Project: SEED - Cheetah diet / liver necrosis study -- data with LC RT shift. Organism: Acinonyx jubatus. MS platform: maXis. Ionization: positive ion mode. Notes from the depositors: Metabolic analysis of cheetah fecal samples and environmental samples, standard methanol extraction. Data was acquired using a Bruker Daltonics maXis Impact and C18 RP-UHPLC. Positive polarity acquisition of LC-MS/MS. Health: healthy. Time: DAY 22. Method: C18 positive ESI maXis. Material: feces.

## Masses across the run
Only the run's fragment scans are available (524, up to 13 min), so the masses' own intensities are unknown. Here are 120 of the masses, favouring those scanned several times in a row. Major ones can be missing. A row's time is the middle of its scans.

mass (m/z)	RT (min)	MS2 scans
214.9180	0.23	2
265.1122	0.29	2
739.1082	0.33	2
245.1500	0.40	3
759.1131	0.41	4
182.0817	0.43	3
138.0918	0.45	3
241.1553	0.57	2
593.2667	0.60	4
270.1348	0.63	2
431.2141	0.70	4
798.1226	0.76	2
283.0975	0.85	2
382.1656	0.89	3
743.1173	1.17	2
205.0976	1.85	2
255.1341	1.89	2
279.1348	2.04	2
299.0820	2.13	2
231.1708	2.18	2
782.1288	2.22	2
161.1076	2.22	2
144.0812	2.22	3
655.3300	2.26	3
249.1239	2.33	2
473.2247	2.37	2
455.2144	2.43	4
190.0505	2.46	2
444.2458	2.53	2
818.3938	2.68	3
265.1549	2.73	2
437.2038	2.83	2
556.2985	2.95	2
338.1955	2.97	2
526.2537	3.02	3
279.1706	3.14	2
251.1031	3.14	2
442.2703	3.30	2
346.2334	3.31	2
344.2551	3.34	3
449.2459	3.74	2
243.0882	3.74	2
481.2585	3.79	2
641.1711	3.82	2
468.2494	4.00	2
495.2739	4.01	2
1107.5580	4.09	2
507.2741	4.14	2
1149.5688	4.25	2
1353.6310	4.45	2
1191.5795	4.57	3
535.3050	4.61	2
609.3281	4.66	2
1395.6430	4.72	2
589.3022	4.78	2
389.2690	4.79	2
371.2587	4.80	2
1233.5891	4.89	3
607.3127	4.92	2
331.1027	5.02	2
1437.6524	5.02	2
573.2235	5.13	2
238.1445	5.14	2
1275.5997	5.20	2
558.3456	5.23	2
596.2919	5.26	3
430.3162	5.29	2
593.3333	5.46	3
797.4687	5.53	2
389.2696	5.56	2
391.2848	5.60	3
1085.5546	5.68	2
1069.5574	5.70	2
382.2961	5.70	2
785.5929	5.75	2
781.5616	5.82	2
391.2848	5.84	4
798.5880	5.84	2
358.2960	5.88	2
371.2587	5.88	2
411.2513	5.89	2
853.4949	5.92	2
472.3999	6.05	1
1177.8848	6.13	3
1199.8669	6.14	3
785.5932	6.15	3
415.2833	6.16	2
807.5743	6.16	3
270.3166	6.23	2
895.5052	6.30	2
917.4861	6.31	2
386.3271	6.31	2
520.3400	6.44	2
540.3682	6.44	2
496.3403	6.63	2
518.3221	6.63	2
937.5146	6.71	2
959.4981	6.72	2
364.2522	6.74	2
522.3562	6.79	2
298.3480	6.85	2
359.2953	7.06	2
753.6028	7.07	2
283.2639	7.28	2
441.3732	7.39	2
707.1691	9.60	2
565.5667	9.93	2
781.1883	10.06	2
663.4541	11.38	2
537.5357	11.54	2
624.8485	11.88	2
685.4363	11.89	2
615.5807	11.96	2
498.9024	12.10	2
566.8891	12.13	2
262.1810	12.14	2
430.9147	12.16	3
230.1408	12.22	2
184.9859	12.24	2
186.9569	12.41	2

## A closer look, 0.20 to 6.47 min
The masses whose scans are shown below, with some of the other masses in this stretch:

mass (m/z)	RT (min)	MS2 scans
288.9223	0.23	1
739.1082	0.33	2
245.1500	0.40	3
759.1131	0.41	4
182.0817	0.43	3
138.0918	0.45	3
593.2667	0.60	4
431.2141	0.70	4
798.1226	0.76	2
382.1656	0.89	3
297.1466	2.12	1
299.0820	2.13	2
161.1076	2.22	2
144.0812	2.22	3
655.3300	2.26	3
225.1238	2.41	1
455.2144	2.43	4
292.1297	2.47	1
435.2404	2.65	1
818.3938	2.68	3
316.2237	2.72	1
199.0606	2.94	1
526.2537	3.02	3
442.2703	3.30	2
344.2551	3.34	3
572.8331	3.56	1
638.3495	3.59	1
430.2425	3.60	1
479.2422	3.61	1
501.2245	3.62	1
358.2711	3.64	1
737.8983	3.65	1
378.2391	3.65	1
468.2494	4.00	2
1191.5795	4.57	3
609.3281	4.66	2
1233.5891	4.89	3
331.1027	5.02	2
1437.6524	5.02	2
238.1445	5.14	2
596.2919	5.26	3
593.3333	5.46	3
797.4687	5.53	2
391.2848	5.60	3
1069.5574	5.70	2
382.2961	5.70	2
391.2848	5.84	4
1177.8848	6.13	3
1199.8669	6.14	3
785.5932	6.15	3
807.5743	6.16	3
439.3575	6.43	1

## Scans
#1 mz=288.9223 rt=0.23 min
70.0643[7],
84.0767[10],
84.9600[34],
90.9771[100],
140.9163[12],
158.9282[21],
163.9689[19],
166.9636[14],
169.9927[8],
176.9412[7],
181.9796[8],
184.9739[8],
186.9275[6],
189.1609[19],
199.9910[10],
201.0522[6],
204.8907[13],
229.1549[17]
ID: Reads as inorganic or metal-containing ion.

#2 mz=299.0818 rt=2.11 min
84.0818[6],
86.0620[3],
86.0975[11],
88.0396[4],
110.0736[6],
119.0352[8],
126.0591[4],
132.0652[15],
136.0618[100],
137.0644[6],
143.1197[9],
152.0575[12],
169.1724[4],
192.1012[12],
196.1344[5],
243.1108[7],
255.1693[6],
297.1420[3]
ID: Tentatively 5'-Methylthioinosine, CSCC1OC(n2cnc3c(=O)[nH]cnc32)C(O)C1O (C11H14N4O4S, [M+H]+). A better scan would help confirm this.
Annotated peaks:
84.0818: C5H10N+
86.0975: C5H12N+
132.0652: C5H10NO3+
136.0618: C4H10NO4+
192.1012: C9H12N4O+•
Chance of each structure for C11H14N4O4S [M+H]+:
5'-Methylthioinosine, CSCC1OC(n2cnc3c(=O)[nH]cnc32)C(O)C1O 0.66
not listed 0.34

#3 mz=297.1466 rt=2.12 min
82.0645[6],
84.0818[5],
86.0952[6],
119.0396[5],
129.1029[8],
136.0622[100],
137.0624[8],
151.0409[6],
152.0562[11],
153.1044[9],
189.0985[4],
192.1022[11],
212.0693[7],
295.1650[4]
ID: Fragments with one fitting formula: 136.0622 C5H6N5+, 129.1029 C6H13N2O+, 84.0818 C5H10N+. No formula scored well. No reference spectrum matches.

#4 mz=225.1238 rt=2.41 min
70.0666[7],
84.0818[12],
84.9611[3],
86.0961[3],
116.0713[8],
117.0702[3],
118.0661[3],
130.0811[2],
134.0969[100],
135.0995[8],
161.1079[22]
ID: Best ion formula, uncertain: C11H17N2O3+.
Annotated peaks:
84.0818: C5H10N+
116.0713: C5H10NO2+
134.0969: C9H12N+ (loss of C2H5NO3)
161.1079: C10H13N2+ (loss of CH2O2 + H2O)

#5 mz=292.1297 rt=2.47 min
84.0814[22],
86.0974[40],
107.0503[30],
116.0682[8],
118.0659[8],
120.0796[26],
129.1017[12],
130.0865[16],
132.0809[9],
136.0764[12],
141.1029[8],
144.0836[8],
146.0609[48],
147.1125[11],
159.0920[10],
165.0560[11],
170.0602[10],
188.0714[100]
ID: Likely formula C14H17N3O4 ([M+H]+, ion C14H18N3O4+). Class: Carboxylic acids and derivatives.
Annotated peaks:
84.0814: C5H10N+
86.0974: C5H12N+
107.0503: C7H7O+
118.0659: C8H8N+
129.1017: C6H13N2O+
130.0865: C6H12NO2+
132.0809: C9H10N+
136.0764: C8H10NO+
141.1029: C7H13N2O+
146.0609: C9H8NO+
159.0920: C10H11N2+
165.0560: C9H9O3+
170.0602: C11H8NO+
188.0714: C11H10NO2+
Chance of each structure for C14H17N3O4 [M+H]+:
NC(CO)C(=O)NC(Cc1c[nH]c2ccccc12)C(=O)O 0.49
NC(COC(=O)C(N)Cc1c[nH]c2ccccc12)C(=O)O 0.04
not listed 0.47

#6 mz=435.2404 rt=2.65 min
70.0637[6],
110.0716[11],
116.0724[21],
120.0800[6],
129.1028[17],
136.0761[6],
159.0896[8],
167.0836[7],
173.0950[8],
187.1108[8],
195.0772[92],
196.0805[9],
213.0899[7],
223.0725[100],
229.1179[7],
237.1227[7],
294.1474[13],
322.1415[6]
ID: Fragments with one fitting formula: 136.0761 C8H10NO+, 129.1028 C6H13N2O+, 110.0716 C5H8N3+. No formula scored well. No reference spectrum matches.

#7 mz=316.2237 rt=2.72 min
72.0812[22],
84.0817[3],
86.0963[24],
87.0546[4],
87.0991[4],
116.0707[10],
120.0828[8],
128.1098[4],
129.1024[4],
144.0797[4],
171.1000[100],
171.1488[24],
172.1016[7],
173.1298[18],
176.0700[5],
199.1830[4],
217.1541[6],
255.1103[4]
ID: Best ion formula, uncertain: C15H30N3O4+. The call may need more than this one scan.
Annotated peaks:
72.0812: C4H10N+
86.0963: C5H12N+
87.0546: C3H7N2O+
116.0707: C5H10NO2+
173.1298: C8H17N2O2+

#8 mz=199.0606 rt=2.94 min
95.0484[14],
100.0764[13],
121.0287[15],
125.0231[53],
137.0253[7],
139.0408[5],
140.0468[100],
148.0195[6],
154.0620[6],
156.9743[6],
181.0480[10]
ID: Tentatively Syringic acid, COc1cc(C(=O)O)cc(OC)c1O (C9H10O5, [M+H]+). The call may need more than this one scan.
Annotated peaks:
121.0287: C7H5O2+ (loss of C2H6O3)
125.0231: C6H5O3+ (loss of C3H6O2)
140.0468: C7H8O3+•
Chance of each structure for C9H10O5 [M+H]+:
Syringic acid, COc1cc(C(=O)O)cc(OC)c1O 0.51
not listed 0.49

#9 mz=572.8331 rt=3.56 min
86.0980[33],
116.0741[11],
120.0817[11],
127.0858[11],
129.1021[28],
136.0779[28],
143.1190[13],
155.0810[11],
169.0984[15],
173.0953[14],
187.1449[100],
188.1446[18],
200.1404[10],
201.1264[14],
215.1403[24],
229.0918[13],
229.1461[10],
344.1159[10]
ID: Fragments with one fitting formula: 143.1190 C7H15N2O+, 120.0817 C8H10N+. No formula scored well. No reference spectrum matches.

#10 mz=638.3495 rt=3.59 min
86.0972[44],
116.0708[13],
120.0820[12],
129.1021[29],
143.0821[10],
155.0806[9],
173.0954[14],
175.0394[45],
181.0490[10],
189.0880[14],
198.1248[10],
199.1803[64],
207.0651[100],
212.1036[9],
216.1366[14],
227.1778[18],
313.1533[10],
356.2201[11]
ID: Likely formula C29H47N7O9 ([M+H]+, ion C29H48N7O9+). A better scan would help confirm this.
Annotated peaks:
86.0972: C5H12N+
116.0708: C5H10NO2+
120.0820: C8H10N+
129.1021: C6H13N2O+
143.0821: C6H11N2O2+
173.0954: C10H11N3+•
175.0394: C10H7O3+
181.0490: C7H7N3O3+•
189.0880: C7H13N2O4+
198.1248: C9H16N3O2+
199.1803: C11H23N2O+
207.0651: C11H11O4+
212.1036: C9H14N3O3+

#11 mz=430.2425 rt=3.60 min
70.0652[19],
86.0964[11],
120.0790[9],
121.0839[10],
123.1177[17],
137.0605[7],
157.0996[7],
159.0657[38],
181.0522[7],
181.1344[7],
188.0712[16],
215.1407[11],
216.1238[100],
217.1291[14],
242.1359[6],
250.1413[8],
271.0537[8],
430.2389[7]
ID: Tentatively COC(=O)CCC(=O)OCCN1C(C)(C)CC(OC(=O)CCC(=O)OC)CC1(C)C (C21H35NO8, [M+H]+). A better scan would help confirm this.
Annotated peaks:
70.0652: C4H8N+
86.0964: C5H12N+
123.1177: C9H15+
137.0605: C8H9O2+
159.0657: C7H11O4+
188.0712: C11H10NO2+
216.1238: C10H18NO4+
Chance of each structure for C21H35NO8 [M+H]+:
COC(=O)CCC(=O)OCCN1C(C)(C)CC(OC(=O)CCC(=O)OC)CC1(C)C 0.66
not listed 0.34

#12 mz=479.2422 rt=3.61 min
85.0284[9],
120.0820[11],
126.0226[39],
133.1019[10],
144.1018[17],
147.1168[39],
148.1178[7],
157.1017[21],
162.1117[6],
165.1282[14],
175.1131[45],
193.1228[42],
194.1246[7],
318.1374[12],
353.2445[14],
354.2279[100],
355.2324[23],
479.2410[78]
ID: Fragments with one fitting formula: 165.1282 C11H17O+, 157.1017 C12H13+, 147.1168 C11H15+, 133.1019 C10H13+, 120.0820 C8H10N+, 85.0284 C4H5O2+. Tentative formulas, best first: C21H39N2O8S+ 0.17. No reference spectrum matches.

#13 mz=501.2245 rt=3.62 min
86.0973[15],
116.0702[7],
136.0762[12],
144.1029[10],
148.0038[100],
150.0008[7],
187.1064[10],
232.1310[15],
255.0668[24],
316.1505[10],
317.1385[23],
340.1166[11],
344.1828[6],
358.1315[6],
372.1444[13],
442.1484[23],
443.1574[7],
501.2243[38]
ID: Fragments with one fitting formula: 144.1029 C7H14NO2+, 136.0762 C8H10NO+, 86.0973 C5H12N+. No formula scored well. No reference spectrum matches.

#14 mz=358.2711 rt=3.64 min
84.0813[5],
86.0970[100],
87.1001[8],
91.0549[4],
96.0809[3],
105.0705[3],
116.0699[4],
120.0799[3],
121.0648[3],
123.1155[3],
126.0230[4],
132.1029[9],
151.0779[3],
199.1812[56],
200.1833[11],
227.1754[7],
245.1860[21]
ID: Likely formula C18H35N3O4 ([M+H]+, ion C18H36N3O4+).
Annotated peaks:
84.0813: C5H10N+
86.0970: C5H12N+
91.0549: C7H7+
132.1029: C6H14NO2+
199.1812: C11H23N2O+
227.1754: C12H23N2O2+
245.1860: C12H25N2O3+
Chance of each structure for C18H35N3O4 [M+H]+:
Leu-leu-leu, CC(C)CC(N)C(=O)NC(CC(C)C)C(=O)NC(CC(C)C)C(=O)O 0.15
Ile-Ile-Ile, CCC(C)C(N)C(=O)NC(C(=O)NC(C(=O)O)C(C)CC)C(C)CC 0.04
not listed 0.81

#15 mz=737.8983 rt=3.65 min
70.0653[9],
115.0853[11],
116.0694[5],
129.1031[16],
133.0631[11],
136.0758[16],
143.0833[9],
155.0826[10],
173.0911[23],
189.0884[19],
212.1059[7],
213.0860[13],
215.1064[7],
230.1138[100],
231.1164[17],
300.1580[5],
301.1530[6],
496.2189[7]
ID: Fragments with one fitting formula: 129.1031 C6H13N2O+, 70.0653 C4H8N+. No formula scored well. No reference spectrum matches.

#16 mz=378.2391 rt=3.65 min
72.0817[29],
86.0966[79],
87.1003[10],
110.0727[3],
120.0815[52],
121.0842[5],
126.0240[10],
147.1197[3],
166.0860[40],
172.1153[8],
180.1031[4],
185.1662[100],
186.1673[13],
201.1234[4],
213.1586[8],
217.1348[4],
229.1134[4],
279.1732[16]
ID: Likely formula C20H31N3O4 ([M+H]+, ion C20H32N3O4+). Class: Polypeptides.
Annotated peaks:
72.0817: C4H10N+
86.0966: C5H12N+
120.0815: C8H10N+
166.0860: C9H12NO2+
180.1031: C10H14NO2+
185.1662: C10H21N2O+
217.1348: C13H17N2O+
279.1732: C18H21N3+•
Chance of each structure for C20H31N3O4 [M+H]+:
Val-Leu-Phe, CC(C)CC(NC(=O)C(N)C(C)C)C(=O)NC(Cc1ccccc1)C(=O)O 0.19
Val-Ile-Phe, CCC(C)C(NC(=O)C(N)C(C)C)C(=O)NC(Cc1ccccc1)C(=O)O 0.08
not listed 0.73

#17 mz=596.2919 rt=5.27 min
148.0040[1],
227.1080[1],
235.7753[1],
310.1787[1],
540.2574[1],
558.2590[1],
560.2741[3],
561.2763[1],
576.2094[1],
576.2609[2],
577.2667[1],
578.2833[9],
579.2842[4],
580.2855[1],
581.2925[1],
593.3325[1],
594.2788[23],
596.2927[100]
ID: Neutral losses: H2O to 578.2833, 2 H2O to 560.2741. Tentative formulas, best first: C26H46NO14+ 0.93. The first would be C26H45NO14 as [M+H]+. Assuming C26H46NO14+: fragment formulas: 578.2833 C26H44NO13+, 560.2741 C26H42NO12+. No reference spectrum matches.

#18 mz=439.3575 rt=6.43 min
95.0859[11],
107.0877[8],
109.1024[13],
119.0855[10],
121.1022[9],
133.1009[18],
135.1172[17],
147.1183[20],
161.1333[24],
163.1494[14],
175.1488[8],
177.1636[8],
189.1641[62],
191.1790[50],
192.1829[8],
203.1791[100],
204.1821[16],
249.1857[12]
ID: Composition C30H47O2+; not identified further. Class: Prenol lipids.
Annotated peaks:
95.0859: C7H11+
109.1024: C8H13+
119.0855: C9H11+
121.1022: C9H13+
133.1009: C10H13+
135.1172: C10H15+
147.1183: C11H15+
161.1333: C12H17+
163.1494: C12H19+
175.1488: C13H19+
177.1636: C13H21+
189.1641: C14H21+
249.1857: C16H25O2+

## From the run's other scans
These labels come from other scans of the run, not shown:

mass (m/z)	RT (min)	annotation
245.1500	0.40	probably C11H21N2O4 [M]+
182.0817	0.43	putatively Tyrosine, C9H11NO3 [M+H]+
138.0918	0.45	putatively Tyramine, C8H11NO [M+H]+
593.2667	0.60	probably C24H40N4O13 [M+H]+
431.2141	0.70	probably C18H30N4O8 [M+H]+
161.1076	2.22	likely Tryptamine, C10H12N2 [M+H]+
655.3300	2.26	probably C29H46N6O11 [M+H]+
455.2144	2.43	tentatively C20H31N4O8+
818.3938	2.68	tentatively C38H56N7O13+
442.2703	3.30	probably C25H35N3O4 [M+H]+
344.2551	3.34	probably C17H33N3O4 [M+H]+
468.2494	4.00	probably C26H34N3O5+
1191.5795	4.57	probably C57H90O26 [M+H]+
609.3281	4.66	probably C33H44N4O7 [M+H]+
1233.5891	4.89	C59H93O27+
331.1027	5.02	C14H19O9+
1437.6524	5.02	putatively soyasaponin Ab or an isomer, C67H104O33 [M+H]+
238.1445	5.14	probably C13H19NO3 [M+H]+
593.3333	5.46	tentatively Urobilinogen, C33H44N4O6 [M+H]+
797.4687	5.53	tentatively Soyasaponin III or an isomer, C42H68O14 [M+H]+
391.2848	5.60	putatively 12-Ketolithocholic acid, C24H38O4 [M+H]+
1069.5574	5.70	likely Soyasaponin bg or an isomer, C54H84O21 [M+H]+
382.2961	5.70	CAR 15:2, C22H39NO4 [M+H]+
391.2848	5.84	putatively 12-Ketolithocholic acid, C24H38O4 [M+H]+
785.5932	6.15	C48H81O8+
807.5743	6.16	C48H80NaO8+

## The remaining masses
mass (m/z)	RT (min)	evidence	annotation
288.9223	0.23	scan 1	probably an inorganic or metal-containing ion
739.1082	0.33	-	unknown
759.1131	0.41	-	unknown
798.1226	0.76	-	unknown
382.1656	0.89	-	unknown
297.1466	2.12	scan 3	unknown
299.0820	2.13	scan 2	tentatively 5'-Methylthioinosine, C11H14N4O4S [M+H]+
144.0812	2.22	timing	probably [M+H-NH3]+ of the molecule that gives 161.1076 (likely Tryptamine)
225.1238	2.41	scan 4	tentatively C11H17N2O3+
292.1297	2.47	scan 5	probably C14H17N3O4 [M+H]+
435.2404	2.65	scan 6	unknown
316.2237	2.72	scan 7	tentatively C15H30N3O4+
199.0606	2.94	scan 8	tentatively Syringic acid, C9H10O5 [M+H]+
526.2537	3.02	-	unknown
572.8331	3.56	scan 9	unknown
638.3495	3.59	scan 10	probably C29H47N7O9 [M+H]+
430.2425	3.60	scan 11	tentatively COC(=O)CCC(=O)OCCN1C(C)(C)CC(OC(=O)CCC(=O)OC)CC1(C)C, C21H35NO8 [M+H]+, usually a lab contaminant
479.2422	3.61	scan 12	unknown
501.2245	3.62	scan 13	unknown
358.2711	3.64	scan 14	probably C18H35N3O4 [M+H]+
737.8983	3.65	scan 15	unknown
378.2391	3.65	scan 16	probably C20H31N3O4 [M+H]+
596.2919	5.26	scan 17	unknown
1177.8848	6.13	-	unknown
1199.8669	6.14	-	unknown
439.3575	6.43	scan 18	C30H47O2+

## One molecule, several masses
- At 2.22 min, 2 masses probably come from one molecule, likely Tryptamine (C10H12N2): 161.1076 [M+H]+ and 144.0812 [M+H-NH3]+.